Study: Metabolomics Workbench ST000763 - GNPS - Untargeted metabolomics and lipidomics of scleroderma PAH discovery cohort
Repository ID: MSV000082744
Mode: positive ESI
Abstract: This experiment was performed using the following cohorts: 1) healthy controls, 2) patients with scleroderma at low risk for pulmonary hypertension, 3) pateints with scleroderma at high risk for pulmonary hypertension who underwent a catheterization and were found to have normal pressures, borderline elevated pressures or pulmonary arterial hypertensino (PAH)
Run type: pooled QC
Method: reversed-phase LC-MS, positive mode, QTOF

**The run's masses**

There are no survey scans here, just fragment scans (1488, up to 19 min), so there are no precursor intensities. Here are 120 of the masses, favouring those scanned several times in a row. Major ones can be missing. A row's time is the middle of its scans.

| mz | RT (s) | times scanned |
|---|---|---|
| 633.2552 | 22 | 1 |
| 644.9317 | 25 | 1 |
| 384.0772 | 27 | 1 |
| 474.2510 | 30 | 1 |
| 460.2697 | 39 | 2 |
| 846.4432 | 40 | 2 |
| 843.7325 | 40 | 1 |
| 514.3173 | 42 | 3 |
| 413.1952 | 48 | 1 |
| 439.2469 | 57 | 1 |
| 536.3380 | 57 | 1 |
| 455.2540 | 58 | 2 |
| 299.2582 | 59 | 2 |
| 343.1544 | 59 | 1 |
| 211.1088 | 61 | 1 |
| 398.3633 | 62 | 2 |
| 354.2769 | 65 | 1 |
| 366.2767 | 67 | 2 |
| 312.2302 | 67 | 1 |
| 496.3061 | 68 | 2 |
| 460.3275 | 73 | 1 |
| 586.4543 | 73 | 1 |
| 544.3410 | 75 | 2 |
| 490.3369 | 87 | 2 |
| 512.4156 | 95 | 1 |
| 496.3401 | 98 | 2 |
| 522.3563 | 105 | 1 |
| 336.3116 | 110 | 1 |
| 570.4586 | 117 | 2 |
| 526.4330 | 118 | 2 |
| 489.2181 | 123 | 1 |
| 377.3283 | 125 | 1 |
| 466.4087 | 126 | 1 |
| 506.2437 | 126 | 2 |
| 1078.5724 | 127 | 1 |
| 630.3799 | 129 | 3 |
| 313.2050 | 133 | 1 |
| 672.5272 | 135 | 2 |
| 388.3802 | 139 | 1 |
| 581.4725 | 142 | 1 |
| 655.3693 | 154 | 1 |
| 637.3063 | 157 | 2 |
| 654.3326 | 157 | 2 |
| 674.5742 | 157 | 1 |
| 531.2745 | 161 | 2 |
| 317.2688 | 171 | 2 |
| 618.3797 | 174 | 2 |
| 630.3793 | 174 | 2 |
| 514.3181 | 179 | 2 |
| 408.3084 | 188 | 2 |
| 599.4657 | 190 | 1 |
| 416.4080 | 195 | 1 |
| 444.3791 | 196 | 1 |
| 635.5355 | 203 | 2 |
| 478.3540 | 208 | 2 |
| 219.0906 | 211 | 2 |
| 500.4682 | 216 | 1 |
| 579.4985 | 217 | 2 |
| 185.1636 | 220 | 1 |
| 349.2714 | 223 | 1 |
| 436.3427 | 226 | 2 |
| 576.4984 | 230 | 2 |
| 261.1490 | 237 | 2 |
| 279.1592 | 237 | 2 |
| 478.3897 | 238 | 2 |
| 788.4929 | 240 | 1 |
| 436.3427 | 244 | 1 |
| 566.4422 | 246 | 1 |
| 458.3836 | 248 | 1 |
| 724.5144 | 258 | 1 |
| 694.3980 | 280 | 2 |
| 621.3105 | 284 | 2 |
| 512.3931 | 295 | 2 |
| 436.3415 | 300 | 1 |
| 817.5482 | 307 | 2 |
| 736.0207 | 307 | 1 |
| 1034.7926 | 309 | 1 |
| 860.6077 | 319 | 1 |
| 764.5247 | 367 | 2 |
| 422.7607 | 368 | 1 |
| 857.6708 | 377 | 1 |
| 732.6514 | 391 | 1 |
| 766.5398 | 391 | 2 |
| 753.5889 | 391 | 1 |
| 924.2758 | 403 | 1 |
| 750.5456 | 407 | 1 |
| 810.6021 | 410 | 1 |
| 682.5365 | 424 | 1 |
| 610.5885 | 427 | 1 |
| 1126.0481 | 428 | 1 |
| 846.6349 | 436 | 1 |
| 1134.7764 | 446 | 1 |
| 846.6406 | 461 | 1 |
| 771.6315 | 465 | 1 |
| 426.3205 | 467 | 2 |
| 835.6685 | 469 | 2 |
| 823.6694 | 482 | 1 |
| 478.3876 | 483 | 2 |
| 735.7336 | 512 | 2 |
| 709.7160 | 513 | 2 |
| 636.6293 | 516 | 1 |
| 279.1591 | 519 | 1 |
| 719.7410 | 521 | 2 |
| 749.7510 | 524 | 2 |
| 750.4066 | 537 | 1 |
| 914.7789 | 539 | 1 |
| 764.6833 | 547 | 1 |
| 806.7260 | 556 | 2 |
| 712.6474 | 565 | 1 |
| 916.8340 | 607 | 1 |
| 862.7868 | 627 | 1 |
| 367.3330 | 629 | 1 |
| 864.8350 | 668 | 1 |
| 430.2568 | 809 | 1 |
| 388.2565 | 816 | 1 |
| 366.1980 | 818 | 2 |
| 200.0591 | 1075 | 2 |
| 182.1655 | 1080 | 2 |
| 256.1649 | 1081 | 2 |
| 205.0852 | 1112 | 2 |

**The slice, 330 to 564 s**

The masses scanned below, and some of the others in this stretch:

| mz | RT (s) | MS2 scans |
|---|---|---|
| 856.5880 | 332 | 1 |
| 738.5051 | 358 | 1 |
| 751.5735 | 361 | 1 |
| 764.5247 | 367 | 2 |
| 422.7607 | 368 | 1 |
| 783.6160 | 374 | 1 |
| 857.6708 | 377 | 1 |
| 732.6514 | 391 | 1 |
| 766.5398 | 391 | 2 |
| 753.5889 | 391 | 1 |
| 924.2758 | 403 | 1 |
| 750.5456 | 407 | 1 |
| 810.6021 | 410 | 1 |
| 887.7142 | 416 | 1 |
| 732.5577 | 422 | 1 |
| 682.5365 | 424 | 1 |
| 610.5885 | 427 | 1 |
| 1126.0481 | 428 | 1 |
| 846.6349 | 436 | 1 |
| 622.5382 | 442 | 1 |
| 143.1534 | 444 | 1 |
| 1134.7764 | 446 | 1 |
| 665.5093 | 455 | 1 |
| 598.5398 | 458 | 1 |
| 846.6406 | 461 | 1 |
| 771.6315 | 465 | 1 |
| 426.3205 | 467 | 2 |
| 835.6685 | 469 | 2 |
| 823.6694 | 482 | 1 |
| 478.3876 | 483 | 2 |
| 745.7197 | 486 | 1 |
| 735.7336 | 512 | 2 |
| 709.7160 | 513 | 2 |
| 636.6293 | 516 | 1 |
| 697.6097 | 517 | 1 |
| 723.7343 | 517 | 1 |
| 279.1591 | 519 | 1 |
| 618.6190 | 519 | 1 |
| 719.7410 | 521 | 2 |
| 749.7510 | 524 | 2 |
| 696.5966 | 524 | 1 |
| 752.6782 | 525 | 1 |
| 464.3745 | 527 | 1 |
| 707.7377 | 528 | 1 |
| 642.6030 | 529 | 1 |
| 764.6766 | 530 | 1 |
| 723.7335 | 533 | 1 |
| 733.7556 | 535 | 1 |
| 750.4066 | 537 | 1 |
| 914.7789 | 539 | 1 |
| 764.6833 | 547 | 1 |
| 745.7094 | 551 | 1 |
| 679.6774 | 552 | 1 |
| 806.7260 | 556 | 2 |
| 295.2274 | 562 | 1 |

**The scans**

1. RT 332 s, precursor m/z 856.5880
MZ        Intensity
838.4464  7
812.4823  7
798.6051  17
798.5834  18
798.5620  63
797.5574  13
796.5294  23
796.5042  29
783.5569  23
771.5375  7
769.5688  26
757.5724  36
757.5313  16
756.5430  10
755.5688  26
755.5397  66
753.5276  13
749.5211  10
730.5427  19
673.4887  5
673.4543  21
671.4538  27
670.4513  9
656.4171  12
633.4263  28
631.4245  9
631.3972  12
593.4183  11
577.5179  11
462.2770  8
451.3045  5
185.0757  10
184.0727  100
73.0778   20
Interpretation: Fragments are those of a phosphatidylcholine. Mass fits PC 42:9, C50H82NO8P, as [M+H]+.
Peak assignments:
- 462.2770 = C26H41NO4P+
- 577.5179 = C37H69O4+
- 593.4183 = C31H62O8P+
- 755.5397 = C46H76O6P+ (C4H7NO2 lost)
- 757.5313 = C49H74O4P+
- 769.5688 = C50H75NO5+•
- 783.5569 = C47H78NO6P+•
- 796.5042 = C47H73O8P+•
- 796.5294 = C47H75NO7P+ (C3H8O lost)
- 798.5620 = C48H79O7P+•
- 798.5834 = C48H81NO6P+ (C2H2O2 lost)

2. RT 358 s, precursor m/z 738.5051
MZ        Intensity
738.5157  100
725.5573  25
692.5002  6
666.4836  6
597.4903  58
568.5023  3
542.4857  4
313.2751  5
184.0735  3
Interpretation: Composition C41H73NO8P+; not identified further. Estimated probability 0.98. Likely class: Glycerophospholipids.
Peak assignments:
- 184.0735 = C5H15NO4P+
- 313.2751 = C19H37O3+
- 597.4903 = C39H65O4+ (C2H8NO4P lost)
- 692.5002 = C40H71NO6P+ (CH2O2 lost)
- 738.5157 = C41H73NO8P+ precursor

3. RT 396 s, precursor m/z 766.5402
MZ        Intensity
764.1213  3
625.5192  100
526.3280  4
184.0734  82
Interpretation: Composition C43H77NO8P+; not identified further.

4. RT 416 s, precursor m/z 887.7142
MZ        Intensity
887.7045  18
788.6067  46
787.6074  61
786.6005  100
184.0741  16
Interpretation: Tentatively the lipid PC 42:3 (C50H94NO8P, [M+NH4]+). What was isolated is the M+2 isotope of that ion. Estimated probability 0.51.

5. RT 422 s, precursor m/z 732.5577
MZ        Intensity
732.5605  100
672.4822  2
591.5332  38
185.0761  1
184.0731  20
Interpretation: Composition C40H79NO8P+; not identified further. Estimated probability 0.99.
Peak assignments:
- 184.0731 = C5H15NO4P+
- 591.5332 = C38H71O4+ (C2H8NO4P lost)
- 732.5605 = C40H79NO8P+ precursor

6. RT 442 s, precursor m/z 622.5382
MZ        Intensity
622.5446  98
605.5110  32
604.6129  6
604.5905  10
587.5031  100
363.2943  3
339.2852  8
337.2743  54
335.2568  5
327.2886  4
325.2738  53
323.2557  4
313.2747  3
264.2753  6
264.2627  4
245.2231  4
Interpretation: DG 17:1_18:2, C38H68O5, [M+NH4]+; diacylglycerol by its class-specific fragments.
Peak assignments:
- 325.2738 = C20H37O3+
- 337.2743 = C21H37O3+
- 587.5031 = C38H67O4+ (H2O + NH3 lost)
- 622.5446 = C38H72NO5+ precursor

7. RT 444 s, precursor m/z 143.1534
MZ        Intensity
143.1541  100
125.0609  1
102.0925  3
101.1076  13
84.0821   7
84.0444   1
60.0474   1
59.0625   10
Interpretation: Likely formula C8H18N2 ([M+H]+, ion C8H19N2+).

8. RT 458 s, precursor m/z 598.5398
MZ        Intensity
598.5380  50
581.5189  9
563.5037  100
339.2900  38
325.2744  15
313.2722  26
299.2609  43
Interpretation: Composition C36H72NO5+; not identified further. Estimated probability 1.00.
Peak assignments:
- 299.2609 = C21H33N+•
- 325.2744 = C20H37O3+
- 339.2900 = C21H39O3+
- 563.5037 = C36H67O4+ (H2O + NH3 lost)
- 581.5189 = C36H69O5+ (NH3 lost)
- 598.5380 = C36H72NO5+ precursor

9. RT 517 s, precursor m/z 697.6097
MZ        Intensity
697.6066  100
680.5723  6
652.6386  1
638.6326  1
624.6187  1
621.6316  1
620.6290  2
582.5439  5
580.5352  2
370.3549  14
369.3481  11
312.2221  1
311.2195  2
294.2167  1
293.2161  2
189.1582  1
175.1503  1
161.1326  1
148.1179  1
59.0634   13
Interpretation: Composition C41H81N2O6+; not identified further. Another ion of the same compound would help confirm this. Estimated probability 0.95.
Peak assignments:
- 161.1326 = C12H17+
- 293.2161 = C21H27N+•
- 311.2195 = C13H31N2O6+
- 312.2221 = C20H28N2O+•
- 369.3481 = C22H45N2O2+
- 580.5352 = C39H68N2O+•
- 582.5439 = C36H72NO4+ (C5H9NO2 lost)
- 697.6066 = C41H81N2O6+ precursor

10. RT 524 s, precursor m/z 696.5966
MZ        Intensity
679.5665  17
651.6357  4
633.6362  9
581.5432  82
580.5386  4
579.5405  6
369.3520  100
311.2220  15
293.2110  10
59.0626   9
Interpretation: Best ion formula, uncertain: C45H78NO4+. A better scan would help confirm this. Estimated probability 0.72.
Peak assignments:
- 293.2110 = C18H29O3+
- 311.2220 = C18H31O4+
- 369.3520 = C27H45+
- 679.5665 = C45H75O4+ (NH3 lost)

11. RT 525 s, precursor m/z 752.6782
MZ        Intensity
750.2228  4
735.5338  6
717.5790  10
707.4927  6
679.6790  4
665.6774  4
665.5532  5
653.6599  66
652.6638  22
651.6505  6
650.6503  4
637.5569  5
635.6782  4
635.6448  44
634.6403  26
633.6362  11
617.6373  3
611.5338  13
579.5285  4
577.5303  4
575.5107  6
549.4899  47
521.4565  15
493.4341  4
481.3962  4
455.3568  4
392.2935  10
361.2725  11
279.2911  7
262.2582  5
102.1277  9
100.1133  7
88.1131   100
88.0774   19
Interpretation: Best ion formula, uncertain: C46H90NO6+. A better scan would help confirm this. Estimated probability 0.72.
Peak assignments:
- 392.2935 = C24H40O4+•
- 521.4565 = C33H61O4+
- 549.4899 = C35H65O4+
- 652.6638 = C42H86NO3+ (C4H4O3 lost)

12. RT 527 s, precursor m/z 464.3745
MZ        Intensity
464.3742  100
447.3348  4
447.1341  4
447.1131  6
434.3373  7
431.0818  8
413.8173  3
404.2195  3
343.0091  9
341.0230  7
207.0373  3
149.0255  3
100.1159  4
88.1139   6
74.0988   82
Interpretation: Best ion formula, uncertain: C28H50NO4+. A better scan would help confirm this.

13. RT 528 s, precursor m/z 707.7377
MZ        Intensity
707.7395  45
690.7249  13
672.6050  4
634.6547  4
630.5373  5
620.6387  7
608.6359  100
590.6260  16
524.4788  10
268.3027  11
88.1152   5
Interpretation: Candidate ion formulas, none certain: C46H95N2O2+, score 0.26.

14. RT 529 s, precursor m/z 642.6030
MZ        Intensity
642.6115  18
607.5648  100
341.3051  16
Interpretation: Best ion formula, uncertain: C39H80NO5+.
Peak assignments:
- 341.3051 = C21H41O3+
- 607.5648 = C39H75O4+ (H2O + NH3 lost)
- 642.6115 = C39H80NO5+ precursor

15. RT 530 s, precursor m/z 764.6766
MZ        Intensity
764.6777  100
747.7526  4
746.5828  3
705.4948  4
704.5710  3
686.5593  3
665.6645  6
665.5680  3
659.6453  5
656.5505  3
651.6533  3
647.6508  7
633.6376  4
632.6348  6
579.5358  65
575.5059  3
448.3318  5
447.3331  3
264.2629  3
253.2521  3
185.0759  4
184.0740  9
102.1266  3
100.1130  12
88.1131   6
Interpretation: Low-mass fragments fit 100.1130 C6H14N+, 88.1131 C5H14N+.

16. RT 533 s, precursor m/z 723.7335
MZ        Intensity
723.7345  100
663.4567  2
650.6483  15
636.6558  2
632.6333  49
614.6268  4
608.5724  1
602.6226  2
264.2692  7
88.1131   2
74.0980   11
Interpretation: Candidate ion formulas, none certain: C46H95N2O3+, score 0.18.

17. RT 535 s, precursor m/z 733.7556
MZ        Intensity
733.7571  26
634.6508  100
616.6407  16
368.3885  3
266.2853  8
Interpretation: Candidate ion formulas, none certain: C48H97N2O2+, score 0.49.

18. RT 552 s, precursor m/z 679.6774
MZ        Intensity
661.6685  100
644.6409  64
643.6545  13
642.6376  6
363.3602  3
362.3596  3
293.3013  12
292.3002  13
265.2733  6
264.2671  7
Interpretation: Likely inorganic or metal-containing ion. Estimated probability 0.80.

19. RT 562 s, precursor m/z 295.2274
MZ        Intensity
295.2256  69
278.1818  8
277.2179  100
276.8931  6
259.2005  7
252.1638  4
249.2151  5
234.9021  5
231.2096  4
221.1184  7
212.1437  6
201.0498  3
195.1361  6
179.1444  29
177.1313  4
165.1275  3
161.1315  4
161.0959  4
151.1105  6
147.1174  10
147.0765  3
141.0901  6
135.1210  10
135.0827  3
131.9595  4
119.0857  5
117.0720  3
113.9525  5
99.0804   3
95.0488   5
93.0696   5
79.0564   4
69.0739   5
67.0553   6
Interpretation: Likely formula C18H30O3 ([M+H]+, ion C18H31O3+). Estimated probability 0.90.
Peak assignments:
- 67.0553 = C5H7+
- 93.0696 = C7H9+
- 95.0488 = C6H7O+
- 119.0857 = C9H11+ (C9H20O3 lost)
- 147.1174 = C11H15+ (C7H16O3 lost)
- 179.1444 = C12H19O+ (C6H12O2 lost)
- 277.2179 = C18H29O2+ (H2O lost)
- 295.2256 = C18H31O3+ precursor

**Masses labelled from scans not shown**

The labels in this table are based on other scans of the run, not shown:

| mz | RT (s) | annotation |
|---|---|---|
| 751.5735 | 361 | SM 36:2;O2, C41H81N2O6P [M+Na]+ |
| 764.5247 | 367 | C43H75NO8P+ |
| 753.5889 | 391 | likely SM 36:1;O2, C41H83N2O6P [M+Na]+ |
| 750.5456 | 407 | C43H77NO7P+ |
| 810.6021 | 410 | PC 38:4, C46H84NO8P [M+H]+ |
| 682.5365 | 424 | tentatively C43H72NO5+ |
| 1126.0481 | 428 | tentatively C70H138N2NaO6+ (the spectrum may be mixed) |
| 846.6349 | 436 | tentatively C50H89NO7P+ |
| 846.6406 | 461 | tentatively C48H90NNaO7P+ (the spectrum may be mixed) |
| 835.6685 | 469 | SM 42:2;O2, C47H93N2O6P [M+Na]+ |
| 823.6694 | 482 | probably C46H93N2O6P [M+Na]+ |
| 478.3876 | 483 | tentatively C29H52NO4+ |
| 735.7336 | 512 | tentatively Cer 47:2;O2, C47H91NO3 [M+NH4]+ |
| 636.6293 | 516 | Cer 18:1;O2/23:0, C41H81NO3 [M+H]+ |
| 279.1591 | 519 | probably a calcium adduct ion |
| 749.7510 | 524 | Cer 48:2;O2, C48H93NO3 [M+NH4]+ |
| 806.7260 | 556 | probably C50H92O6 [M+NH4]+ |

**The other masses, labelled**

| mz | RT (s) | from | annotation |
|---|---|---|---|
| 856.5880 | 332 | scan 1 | PC 42:9, C50H82NO8P [M+H]+ |
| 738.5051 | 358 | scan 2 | C41H73NO8P+ |
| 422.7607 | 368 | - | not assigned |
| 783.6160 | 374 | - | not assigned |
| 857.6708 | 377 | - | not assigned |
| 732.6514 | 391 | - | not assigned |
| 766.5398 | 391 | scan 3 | probably C43H77NO8P+ |
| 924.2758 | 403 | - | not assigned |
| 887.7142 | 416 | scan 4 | perhaps an isotope peak of C50H98N2O8P+ |
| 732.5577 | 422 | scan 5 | C40H79NO8P+ |
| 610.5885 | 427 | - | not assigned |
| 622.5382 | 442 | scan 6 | DG 17:1_18:2, C38H68O5 [M+NH4]+ |
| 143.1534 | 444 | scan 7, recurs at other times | probably C8H18N2 [M+H]+ (perhaps background, or a peak's tail) |
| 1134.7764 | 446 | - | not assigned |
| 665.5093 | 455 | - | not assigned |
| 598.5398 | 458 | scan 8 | C36H72NO5+ |
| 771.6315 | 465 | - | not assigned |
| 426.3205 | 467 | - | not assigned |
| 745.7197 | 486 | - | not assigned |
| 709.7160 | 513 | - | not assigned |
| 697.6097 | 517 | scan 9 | probably C41H81N2O6+ |
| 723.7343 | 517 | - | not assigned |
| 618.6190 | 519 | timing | probably [M+H-H2O]+ of the molecule that gives 636.6293 (Cer 18:1;O2/23:0) |
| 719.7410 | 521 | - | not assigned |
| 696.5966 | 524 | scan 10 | tentatively C45H78NO4+ |
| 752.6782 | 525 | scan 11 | tentatively C46H90NO6+ |
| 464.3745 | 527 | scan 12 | tentatively C28H50NO4+ |
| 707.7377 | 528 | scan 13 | not assigned |
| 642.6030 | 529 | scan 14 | tentatively C39H80NO5+ |
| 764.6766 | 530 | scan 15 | not assigned |
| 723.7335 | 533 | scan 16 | not assigned |
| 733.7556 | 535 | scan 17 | not assigned |
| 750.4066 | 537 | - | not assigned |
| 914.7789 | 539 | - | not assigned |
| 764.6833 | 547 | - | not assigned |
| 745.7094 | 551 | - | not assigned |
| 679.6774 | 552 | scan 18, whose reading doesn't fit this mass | not assigned |
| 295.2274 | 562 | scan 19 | probably C18H30O3 [M+H]+ |

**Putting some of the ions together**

- At 516 s, 2 masses probably come from one molecule, Cer 18:1;O2/23:0 (C41H81NO3): 636.6293 [M+H]+ and 618.6190 [M+H-H2O]+.